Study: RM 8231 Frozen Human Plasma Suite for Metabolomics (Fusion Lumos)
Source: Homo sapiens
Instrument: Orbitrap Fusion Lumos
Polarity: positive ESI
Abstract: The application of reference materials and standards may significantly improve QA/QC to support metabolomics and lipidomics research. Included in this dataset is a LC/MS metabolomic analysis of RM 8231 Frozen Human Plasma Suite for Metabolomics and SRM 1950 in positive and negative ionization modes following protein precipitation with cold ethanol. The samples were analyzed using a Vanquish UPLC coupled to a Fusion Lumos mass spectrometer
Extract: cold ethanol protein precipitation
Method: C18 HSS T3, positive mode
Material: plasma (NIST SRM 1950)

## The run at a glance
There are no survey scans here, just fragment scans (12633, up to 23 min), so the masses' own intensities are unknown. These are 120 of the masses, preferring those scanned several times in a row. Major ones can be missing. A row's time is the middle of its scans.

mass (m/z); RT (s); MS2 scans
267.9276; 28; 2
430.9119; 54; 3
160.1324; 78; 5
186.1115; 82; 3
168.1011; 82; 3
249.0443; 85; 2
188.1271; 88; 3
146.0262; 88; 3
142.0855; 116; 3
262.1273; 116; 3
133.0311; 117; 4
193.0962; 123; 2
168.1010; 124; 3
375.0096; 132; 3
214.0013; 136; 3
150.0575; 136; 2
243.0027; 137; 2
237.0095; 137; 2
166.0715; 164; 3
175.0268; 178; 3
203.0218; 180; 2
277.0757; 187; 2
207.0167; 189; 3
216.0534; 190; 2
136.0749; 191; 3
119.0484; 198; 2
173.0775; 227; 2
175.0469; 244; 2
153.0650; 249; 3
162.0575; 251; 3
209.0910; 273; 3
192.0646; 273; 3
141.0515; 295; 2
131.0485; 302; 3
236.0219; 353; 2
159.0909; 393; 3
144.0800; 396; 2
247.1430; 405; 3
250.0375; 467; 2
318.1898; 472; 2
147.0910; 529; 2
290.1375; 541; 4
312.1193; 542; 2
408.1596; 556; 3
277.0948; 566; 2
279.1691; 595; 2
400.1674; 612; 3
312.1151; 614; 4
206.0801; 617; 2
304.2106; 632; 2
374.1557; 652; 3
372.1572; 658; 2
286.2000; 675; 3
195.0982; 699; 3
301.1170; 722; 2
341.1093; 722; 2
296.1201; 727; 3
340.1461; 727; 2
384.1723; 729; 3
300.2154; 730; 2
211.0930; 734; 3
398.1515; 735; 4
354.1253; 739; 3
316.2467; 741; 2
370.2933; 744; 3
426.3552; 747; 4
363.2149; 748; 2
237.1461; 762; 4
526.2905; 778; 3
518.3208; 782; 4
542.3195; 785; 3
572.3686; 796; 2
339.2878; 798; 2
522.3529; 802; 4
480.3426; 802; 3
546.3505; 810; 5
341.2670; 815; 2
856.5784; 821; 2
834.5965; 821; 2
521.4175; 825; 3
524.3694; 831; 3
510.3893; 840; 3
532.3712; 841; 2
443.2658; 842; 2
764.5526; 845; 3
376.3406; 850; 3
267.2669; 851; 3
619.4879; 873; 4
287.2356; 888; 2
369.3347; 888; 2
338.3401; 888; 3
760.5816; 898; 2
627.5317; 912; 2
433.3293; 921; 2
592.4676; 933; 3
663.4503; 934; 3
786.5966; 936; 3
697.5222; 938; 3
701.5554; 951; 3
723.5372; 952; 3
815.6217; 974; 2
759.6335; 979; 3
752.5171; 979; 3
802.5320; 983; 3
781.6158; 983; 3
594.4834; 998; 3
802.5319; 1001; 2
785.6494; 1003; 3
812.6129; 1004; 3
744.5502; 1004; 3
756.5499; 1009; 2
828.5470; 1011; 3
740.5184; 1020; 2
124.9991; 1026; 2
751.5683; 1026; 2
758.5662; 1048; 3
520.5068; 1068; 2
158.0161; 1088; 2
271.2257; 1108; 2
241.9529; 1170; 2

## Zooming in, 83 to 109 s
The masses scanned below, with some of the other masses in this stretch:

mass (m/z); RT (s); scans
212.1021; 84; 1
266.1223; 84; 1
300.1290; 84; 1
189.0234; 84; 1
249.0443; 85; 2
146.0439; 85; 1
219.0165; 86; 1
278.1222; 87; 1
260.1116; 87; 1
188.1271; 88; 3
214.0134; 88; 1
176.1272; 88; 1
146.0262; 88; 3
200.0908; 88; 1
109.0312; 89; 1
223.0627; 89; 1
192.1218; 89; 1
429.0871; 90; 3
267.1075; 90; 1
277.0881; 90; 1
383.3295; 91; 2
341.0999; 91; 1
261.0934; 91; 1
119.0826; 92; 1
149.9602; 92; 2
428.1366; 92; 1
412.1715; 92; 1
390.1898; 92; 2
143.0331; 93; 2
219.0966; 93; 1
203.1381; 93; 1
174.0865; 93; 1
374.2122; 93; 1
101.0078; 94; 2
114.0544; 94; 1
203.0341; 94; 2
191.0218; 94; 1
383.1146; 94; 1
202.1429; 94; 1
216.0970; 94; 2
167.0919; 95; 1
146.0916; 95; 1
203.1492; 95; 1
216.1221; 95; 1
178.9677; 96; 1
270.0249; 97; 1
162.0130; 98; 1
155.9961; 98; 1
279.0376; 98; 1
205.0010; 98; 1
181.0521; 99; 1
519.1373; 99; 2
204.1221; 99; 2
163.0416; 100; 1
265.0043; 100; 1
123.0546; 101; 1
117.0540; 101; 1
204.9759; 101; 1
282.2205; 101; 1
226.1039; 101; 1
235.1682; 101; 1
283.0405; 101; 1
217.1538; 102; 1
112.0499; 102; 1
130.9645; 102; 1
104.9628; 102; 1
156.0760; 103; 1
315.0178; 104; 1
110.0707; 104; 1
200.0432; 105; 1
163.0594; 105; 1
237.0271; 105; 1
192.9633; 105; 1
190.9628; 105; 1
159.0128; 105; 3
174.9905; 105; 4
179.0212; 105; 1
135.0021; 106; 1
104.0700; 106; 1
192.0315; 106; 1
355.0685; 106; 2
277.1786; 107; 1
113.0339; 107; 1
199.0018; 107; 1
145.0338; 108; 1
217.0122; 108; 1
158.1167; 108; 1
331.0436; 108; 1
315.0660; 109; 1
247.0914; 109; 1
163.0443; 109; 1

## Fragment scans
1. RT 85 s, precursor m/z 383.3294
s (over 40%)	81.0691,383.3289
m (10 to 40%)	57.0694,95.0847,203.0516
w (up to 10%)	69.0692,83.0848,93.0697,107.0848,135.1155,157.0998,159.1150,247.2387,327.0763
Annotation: [M+H]+ of C27H42O; a weak lead is 3,5-cholestadien-7-one, CC(C)CCCC(C)C1CCC2C3C(=O)C=C4C=CCCC4(C)C3CCC12C or something close to it. Estimated probability 0.50. Class: Steroids and steroid derivatives.
Ranked candidates for C27H42O [M+H]+:
3,5-cholestadien-7-one, CC(C)CCCC(C)C1CCC2C3C(=O)C=C4C=CCCC4(C)C3CCC12C 0.41
CC(C)CCCC(C)C1CCC2C3=CC=C4CC(=O)CCC4(C)C3CCC21C 0.20
CC(C)CCCC(C)C1CCC2C3=CC(=O)C4CC=CCC4(C)C3CCC21C 0.06
other 0.33
Assigned peaks:
m/z 383.3289 C27H43O+ (precursor)
m/z 159.1150 C12H15+
m/z 157.0998 C12H13+
m/z 135.1155 C10H15+
m/z 107.0848 C8H11+
m/z 95.0847 C7H11+
m/z 93.0697 C7H9+
m/z 83.0848 C6H11+
m/z 81.0691 C6H9+
m/z 69.0692 C5H9+
m/z 57.0694 C4H9+

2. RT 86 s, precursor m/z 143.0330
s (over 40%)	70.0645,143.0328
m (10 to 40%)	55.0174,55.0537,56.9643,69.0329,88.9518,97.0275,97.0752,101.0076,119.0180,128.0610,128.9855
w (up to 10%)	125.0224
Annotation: Precursor loses H2O to 125.0224, CH2O2 to 97.0275, C2H2O3 to 69.0329. Small ions: 125.0224 C6H5O3+, 97.0275 C5H5O2+, 69.0329 C4H5O+, 55.0537 C4H7+, 55.0174 C3H3O+.

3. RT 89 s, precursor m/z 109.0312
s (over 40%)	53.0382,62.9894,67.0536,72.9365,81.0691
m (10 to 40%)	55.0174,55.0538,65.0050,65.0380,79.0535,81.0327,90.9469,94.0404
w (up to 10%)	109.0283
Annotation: Tentative composition C3H9O2S+. The call may need more than this one scan. Some main peaks are unassigned, so the spectrum may be mixed.

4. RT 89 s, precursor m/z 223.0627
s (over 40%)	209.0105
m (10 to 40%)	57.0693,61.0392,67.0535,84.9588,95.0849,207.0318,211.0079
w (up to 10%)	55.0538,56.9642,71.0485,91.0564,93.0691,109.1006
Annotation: Small ions: 95.0849 C7H11+, 93.0691 C7H9+, 71.0485 C4H7O+, 67.0535 C5H7+, 57.0693 C4H9+, 55.0538 C4H7+.

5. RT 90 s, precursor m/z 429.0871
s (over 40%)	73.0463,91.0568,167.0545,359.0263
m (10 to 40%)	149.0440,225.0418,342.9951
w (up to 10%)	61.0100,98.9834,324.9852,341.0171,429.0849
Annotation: Likely siloxane background ion. Estimated probability 0.95.

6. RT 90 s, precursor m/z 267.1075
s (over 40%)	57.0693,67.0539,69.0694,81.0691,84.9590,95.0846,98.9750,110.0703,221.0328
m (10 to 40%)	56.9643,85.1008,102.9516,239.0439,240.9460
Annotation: Ion C11H15N4O4+, likely [M+H]+ of C11H14N4O4; structure open. Estimated probability 0.70.
Assigned peaks:
m/z 110.0703 C5H8N3+ (loss of C6H7NO4)
m/z 95.0846 C7H11+ (loss of C4H4N4O4)
m/z 81.0691 C6H9+ (loss of C5H6N4O4)
m/z 69.0694 C5H9+ (loss of C6H6N4O4)
m/z 67.0539 C5H7+
m/z 57.0693 C4H9+

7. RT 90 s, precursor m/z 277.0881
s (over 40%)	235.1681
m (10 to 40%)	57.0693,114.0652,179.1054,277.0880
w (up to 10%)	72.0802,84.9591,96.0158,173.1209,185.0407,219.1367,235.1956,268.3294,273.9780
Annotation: Small ions: 114.0652 C4H8N3O+, 72.0802 C4H10N+, 57.0693 C4H9+.

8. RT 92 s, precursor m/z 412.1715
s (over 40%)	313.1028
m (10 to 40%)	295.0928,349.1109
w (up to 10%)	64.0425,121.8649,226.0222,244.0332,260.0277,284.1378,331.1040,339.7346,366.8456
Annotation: Tentative composition C21H27NNaO6+. This ion alone may not settle the call. Estimated probability 0.76.
Assigned peaks:
m/z 313.1028 C16H18NaO5+ (loss of C5H9NO)
m/z 295.0928 C16H16NaO4+ (loss of C5H11NO2)

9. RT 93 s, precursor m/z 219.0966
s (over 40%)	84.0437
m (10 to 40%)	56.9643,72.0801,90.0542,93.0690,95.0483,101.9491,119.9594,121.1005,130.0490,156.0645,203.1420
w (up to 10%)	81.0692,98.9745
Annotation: Likely CC(NC(=O)CCC(N)C(=O)O)C(=O)O or a close isomer (C8H14N2O5, [M+H]+). Estimated probability 0.79.
Ranked candidates for C8H14N2O5 [M+H]+:
CC(NC(=O)CCC(N)C(=O)O)C(=O)O 0.48
other 0.52
Assigned peaks:
m/z 156.0645 C7H10NO3+ (loss of CH5NO2)
m/z 130.0490 C5H8NO3+ (loss of C3H7NO2)
m/z 95.0483 C6H7O+ (loss of C2H8N2O4)
m/z 93.0690 C7H9+ (loss of CH6N2O5)
m/z 90.0542 C3H8NO2+ (loss of C5H7NO3)
m/z 84.0437 C4H6NO+ (loss of C4H9NO4)
m/z 81.0692 C6H9+ (loss of C2H6N2O5)
m/z 72.0801 C4H10N+ (loss of C4H5NO5)

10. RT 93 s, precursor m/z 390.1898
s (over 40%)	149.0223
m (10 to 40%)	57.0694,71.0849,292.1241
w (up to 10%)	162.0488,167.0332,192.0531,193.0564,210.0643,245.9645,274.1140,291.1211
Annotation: Tentative composition C21H28NO6+. Estimated probability 0.78.
Assigned peaks:
m/z 291.1211 C16H19O5+ (loss of C5H9NO)
m/z 167.0332 C8H7O4+
m/z 149.0223 C8H5O3+
m/z 71.0849 C5H11+
m/z 57.0694 C4H9+

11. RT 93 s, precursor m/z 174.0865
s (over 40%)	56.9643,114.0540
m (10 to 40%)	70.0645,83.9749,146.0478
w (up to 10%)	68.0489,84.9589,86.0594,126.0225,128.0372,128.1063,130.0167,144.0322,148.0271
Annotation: Tentative composition C6H12N3O3+. Estimated probability 0.57.
Ranked candidates for C6H11N3O3 [M+H]+:
2-oxoarginine, N=C(N)NCCCC(=O)C(=O)O 0.33
other 0.67
Assigned peaks:
m/z 114.0540 C5H8NO2+ (loss of CH4N2O)
m/z 86.0594 C4H8NO+ (loss of C2H4N2O2)
m/z 70.0645 C4H8N+ (loss of C2H4N2O3)
m/z 68.0489 C4H6N+ (loss of C2H6N2O3)

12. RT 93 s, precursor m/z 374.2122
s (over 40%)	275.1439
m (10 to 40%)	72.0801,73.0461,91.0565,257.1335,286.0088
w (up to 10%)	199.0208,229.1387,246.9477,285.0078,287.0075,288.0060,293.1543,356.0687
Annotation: Small ions: 72.0801 C4H10N+. Formula candidates: C22H32NO2S+, score 0.35.

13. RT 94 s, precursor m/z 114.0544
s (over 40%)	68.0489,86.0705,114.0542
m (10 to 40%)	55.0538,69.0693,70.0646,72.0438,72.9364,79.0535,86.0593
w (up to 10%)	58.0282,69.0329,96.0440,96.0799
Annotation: Ion C5H8NO2+, likely [M+H]+ of C5H7NO2; structure open. Estimated probability 0.84.
Assigned peaks:
m/z 114.0542 C5H8NO2+ (precursor)
m/z 96.0440 C5H6NO+ (loss of H2O)
m/z 86.0593 C4H8NO+ (loss of CO)
m/z 72.0438 C3H6NO+ (loss of C2H2O)
m/z 70.0646 C4H8N+ (loss of CO2)
m/z 69.0329 C4H5O+ (loss of CH3NO)
m/z 68.0489 C4H6N+ (loss of CH2O2)
m/z 58.0282 C2H4NO+ (loss of C3H4O)
m/z 55.0538 C4H7+ (loss of CHNO2)

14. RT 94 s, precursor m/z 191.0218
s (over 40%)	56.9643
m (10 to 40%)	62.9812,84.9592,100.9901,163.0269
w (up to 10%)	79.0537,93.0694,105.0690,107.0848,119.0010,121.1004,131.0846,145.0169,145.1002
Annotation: Likely calcium adduct ion: CaC5H11O5+. Estimated probability 0.77.

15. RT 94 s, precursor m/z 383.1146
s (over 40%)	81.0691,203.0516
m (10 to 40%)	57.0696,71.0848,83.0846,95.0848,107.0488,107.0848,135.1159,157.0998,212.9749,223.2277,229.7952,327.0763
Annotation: Precursor loses C6H12O6 to 203.0516. Small ions: 157.0998 C12H13+, 135.1159 C10H15+, 107.0848 C8H11+, 107.0488 C7H7O+, 95.0848 C7H11+, 83.0846 C6H11+, 81.0691 C6H9+, 71.0848 C5H11+, 57.0696 C4H9+.

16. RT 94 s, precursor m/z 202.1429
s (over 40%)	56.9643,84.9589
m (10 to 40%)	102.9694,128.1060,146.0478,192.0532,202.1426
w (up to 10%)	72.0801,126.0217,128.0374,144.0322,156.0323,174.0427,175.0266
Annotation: Tentative composition C10H20NO3+. This ion alone may not settle the call. Some main peaks are unassigned, so the spectrum may be mixed.

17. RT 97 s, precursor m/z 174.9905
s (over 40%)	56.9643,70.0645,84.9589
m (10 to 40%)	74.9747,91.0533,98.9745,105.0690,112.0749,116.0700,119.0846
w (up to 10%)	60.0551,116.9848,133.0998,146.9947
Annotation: Likely calcium adduct ion: CaC4H7O5+. This scan alone may not settle the call. Estimated probability 0.91.

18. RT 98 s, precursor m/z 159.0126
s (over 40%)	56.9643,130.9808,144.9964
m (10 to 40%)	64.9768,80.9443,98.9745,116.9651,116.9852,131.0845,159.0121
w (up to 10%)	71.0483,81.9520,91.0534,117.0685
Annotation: Precursor loses C2H4 to 130.9808, C3H6 to 116.9651.

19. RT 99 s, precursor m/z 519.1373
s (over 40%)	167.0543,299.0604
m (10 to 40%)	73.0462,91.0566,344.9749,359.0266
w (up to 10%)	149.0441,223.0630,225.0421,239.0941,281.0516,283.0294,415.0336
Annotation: Likely siloxane background ion. Estimated probability 0.95.

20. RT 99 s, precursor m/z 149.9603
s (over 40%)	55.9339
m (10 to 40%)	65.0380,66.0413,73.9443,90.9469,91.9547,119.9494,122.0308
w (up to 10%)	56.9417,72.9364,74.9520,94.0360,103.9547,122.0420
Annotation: Likely iron adduct ion: FeC2H6O4+. Estimated probability 0.97.

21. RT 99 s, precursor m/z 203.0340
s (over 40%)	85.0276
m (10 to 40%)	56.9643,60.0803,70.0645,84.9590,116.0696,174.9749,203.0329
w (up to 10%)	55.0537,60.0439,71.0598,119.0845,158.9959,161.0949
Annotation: Small ions: 71.0598 C3H7N2+, 70.0645 C4H8N+, 60.0439 C2H6NO+. Commonly read as 70.0645 (proline immonium), though other structures fit.

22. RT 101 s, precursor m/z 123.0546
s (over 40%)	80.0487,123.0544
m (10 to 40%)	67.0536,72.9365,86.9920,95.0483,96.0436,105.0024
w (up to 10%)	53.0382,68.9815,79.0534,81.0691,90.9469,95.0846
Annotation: Likely Nicotinamide, NC(=O)c1cccnc1 or a close isomer (C6H6N2O, [M+H]+). Estimated probability 0.85.
Ranked candidates for C6H6N2O [M+H]+:
Nicotinamide, NC(=O)c1cccnc1 0.43
other 0.57
Assigned peaks:
m/z 123.0544 C6H7N2O+ (precursor)
m/z 96.0436 C5H6NO+ (loss of HCN)
m/z 80.0487 C5H6N+ (loss of HNCO)
m/z 67.0536 C5H7+ (loss of CN2O)
m/z 53.0382 C4H5+ (loss of C2H2N2O)

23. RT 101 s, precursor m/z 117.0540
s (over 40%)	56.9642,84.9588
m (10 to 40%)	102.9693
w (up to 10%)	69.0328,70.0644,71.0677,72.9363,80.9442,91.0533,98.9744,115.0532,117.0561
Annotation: Tentative composition C5H9O3+. The call may need more than this one scan. Some main peaks are unassigned, so the spectrum may be mixed.

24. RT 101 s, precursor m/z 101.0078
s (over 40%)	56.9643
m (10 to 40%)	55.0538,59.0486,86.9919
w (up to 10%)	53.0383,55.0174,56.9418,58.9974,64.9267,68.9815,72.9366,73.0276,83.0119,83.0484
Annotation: Not annotated.

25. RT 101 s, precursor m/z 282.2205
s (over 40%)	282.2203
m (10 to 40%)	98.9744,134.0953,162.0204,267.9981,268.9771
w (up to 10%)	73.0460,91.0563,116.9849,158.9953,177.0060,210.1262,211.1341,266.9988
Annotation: The ion is C20H28N+.

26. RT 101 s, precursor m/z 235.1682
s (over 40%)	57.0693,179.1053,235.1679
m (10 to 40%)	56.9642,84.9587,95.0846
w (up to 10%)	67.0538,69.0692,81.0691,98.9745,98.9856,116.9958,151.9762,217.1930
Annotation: [M+H]+ of C15H22O2; a weak lead is 3,5-Ditert-butyl-4-hydroxybenzaldehyde, CC(C)(C)c1cc(C=O)cc(C(C)(C)C)c1O or something close to it. Estimated probability 0.52.
Ranked candidates for C15H22O2 [M+H]+:
3,5-Ditert-butyl-4-hydroxybenzaldehyde, CC(C)(C)c1cc(C=O)cc(C(C)(C)C)c1O 0.35
3,5-Di-tert-butylsalicylaldehyde, CC(C)(C)c1cc(C=O)c(O)c(C(C)(C)C)c1 0.12
other 0.53
Assigned peaks:
m/z 235.1679 C15H23O2+ (precursor)
m/z 179.1053 C11H15O2+ (loss of C4H8)
m/z 95.0846 C7H11+ (loss of C8H12O2)
m/z 81.0691 C6H9+ (loss of C9H14O2)
m/z 69.0692 C5H9+ (loss of C10H14O2)
m/z 67.0538 C5H7+ (loss of C10H16O2)
m/z 57.0693 C4H9+ (loss of C11H14O2)

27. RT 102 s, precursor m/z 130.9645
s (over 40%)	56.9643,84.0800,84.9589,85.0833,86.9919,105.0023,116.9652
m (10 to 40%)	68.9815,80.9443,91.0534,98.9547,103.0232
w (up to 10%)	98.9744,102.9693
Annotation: Precursor loses CH2O2 to 84.9589, C2H2O3 to 56.9643.

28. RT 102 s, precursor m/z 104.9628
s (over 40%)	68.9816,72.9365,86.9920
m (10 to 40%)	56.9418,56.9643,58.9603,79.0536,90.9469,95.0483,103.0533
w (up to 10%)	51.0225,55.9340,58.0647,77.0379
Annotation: Precursor loses CH4O to 72.9365.

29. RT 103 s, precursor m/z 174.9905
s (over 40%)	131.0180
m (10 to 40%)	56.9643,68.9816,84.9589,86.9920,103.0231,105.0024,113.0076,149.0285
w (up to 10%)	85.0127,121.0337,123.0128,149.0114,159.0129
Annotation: Likely calcium adduct ion: CaC4H7O5+. This scan alone may not settle the call. Estimated probability 0.91.

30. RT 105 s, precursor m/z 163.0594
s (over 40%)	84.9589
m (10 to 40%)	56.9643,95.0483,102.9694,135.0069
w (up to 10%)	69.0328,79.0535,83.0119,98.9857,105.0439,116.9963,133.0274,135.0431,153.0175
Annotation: Tentative composition C6H11O5+. Some main peaks are unassigned, so the spectrum may be mixed.

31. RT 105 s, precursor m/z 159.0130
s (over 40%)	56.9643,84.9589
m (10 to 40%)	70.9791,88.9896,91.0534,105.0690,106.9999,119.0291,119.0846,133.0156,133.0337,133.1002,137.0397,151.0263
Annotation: Unassigned.

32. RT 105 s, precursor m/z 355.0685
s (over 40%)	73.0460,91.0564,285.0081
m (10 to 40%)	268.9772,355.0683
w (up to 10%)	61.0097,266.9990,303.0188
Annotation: Likely siloxane background ion. Estimated probability 0.95.

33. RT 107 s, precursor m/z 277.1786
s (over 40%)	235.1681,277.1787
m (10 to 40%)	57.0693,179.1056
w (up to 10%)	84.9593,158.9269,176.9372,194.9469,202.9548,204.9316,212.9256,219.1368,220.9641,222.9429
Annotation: [M+H]+ of C17H24O3; a weak lead is (2,6-ditert-butyl-4-formylphenyl) acetate, CC(=O)Oc1c(C(C)(C)C)cc(C=O)cc1C(C)(C)C or something close to it. Estimated probability 0.50.
Ranked candidates for C17H24O3 [M+H]+:
(2,6-ditert-butyl-4-formylphenyl) acetate, CC(=O)Oc1c(C(C)(C)C)cc(C=O)cc1C(C)(C)C 0.29
(2,4-ditert-butyl-6-formylphenyl) acetate, CC(=O)Oc1c(C=O)cc(C(C)(C)C)cc1C(C)(C)C 0.05
(3,6-ditert-butyl-2-formylphenyl) acetate, CC(=O)Oc1c(C(C)(C)C)ccc(C(C)(C)C)c1C=O 0.03
CC(=O)OC=C1C=C(C(C)(C)C)C(=O)C(C(C)(C)C)=C1 0.03
other 0.60
Assigned peaks:
m/z 277.1787 C17H25O3+ (precursor)
m/z 235.1681 C15H23O2+ (loss of C2H2O)
m/z 219.1368 C14H19O2+ (loss of C3H6O)
m/z 179.1056 C11H15O2+ (loss of C6H10O)
m/z 57.0693 C4H9+

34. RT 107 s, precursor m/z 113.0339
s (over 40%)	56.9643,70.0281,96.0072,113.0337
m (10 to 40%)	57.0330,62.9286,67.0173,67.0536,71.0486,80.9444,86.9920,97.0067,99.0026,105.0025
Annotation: The ion is C4H5N2O2+. This scan alone may not settle the call.

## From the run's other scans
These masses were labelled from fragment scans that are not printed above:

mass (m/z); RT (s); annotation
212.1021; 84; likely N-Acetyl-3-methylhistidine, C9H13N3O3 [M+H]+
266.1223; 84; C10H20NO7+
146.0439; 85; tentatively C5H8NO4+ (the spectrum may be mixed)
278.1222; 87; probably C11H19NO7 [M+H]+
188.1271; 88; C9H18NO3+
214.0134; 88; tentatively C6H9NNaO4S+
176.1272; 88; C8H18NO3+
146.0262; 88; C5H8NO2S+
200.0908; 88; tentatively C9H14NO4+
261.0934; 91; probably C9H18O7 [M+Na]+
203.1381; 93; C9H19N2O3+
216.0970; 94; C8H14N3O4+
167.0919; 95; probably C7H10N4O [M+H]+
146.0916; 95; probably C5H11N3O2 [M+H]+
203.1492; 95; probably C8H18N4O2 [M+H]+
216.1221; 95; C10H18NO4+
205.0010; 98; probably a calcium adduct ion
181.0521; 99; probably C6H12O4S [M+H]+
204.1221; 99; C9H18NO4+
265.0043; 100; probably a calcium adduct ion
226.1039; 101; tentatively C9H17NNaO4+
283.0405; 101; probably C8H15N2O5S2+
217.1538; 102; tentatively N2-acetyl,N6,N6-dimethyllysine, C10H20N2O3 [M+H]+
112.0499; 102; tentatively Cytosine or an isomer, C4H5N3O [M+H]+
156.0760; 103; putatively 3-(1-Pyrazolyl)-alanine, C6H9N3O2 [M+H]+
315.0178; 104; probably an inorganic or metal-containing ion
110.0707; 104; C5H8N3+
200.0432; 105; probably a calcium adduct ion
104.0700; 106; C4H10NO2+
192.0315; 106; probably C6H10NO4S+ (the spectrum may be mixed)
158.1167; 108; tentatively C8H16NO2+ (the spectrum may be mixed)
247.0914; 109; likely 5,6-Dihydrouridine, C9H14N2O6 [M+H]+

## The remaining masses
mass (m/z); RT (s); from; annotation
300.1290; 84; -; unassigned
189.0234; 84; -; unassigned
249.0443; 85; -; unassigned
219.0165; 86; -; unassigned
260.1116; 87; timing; probably [M+H-H2O]+ of the molecule that gives 278.1222 (C11H19NO7)
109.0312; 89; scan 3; tentatively C3H9O2S+ (the spectrum may be mixed)
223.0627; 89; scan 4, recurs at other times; unassigned (perhaps background, or a peak's tail)
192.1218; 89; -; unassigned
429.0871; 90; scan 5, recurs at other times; probably a siloxane background ion (perhaps background, or a peak's tail)
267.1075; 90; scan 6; probably C11H14N4O4 [M+H]+
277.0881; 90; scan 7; unassigned
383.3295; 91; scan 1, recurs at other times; tentatively 3,5-cholestadien-7-one or an isomer, C27H42O [M+H]+ (perhaps background, or a peak's tail)
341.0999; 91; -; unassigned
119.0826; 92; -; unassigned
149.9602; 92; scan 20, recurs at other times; probably an iron adduct ion (perhaps background, or a peak's tail)
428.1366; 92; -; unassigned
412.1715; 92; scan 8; tentatively C21H27NNaO6+
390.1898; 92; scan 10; tentatively C21H28NO6+
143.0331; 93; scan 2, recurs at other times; unassigned (perhaps background, or a peak's tail)
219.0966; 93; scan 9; likely CC(NC(=O)CCC(N)C(=O)O)C(=O)O or an isomer, C8H14N2O5 [M+H]+
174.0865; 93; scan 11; tentatively C6H12N3O3+
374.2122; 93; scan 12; unassigned
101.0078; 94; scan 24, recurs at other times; unassigned (perhaps background, or a peak's tail)
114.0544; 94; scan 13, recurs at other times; probably C5H7NO2 [M+H]+ (perhaps background, or a peak's tail)
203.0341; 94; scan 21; unassigned
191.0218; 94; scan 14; probably a calcium adduct ion
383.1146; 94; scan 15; unassigned
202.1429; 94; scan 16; tentatively C10H20NO3+ (the spectrum may be mixed)
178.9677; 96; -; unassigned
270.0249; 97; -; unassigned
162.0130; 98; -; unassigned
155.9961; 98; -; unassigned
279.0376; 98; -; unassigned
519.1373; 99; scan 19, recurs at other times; probably a siloxane background ion (perhaps background, or a peak's tail)
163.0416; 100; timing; probably [M+H-H2O]+ of the molecule that gives 181.0521 (C6H12O4S)
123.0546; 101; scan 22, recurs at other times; likely Nicotinamide or an isomer, C6H6N2O [M+H]+ (perhaps background, or a peak's tail)
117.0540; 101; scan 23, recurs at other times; tentatively C5H9O3+ (the spectrum may be mixed) (perhaps background, or a peak's tail)
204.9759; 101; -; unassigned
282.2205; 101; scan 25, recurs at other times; probably C20H28N+ (perhaps background, or a peak's tail)
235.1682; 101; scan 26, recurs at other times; tentatively 3,5-Ditert-butyl-4-hydroxybenzaldehyde or an isomer, C15H22O2 [M+H]+, usually a lab contaminant (perhaps background, or a peak's tail)
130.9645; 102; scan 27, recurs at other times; unassigned (perhaps background, or a peak's tail)
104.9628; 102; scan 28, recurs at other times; unassigned (perhaps background, or a peak's tail)
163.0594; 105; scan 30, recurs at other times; tentatively C6H11O5+ (the spectrum may be mixed) (perhaps background, or a peak's tail)
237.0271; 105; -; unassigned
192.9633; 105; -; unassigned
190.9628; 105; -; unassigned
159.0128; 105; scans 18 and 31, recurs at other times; unassigned (perhaps background, or a peak's tail)
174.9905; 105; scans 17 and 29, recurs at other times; probably a calcium adduct ion (perhaps background, or a peak's tail)
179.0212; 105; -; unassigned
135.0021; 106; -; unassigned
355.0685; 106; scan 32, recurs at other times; probably a siloxane background ion (perhaps background, or a peak's tail)
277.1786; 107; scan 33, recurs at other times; tentatively (2,6-ditert-butyl-4-formylphenyl) acetate or an isomer, C17H24O3 [M+H]+, usually a lab contaminant (perhaps background, or a peak's tail)
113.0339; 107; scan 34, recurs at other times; probably C4H5N2O2+ (perhaps background, or a peak's tail)
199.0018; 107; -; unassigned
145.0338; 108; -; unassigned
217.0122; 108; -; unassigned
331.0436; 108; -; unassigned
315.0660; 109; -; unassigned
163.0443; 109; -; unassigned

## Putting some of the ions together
- At 87 s, 2 masses probably come from one molecule, C11H19NO7: 278.1222 [M+H]+ and 260.1116 [M+H-H2O]+.
- At 99 s, 2 masses probably come from one molecule, C6H12O4S: 181.0521 [M+H]+ and 163.0416 [M+H-H2O]+.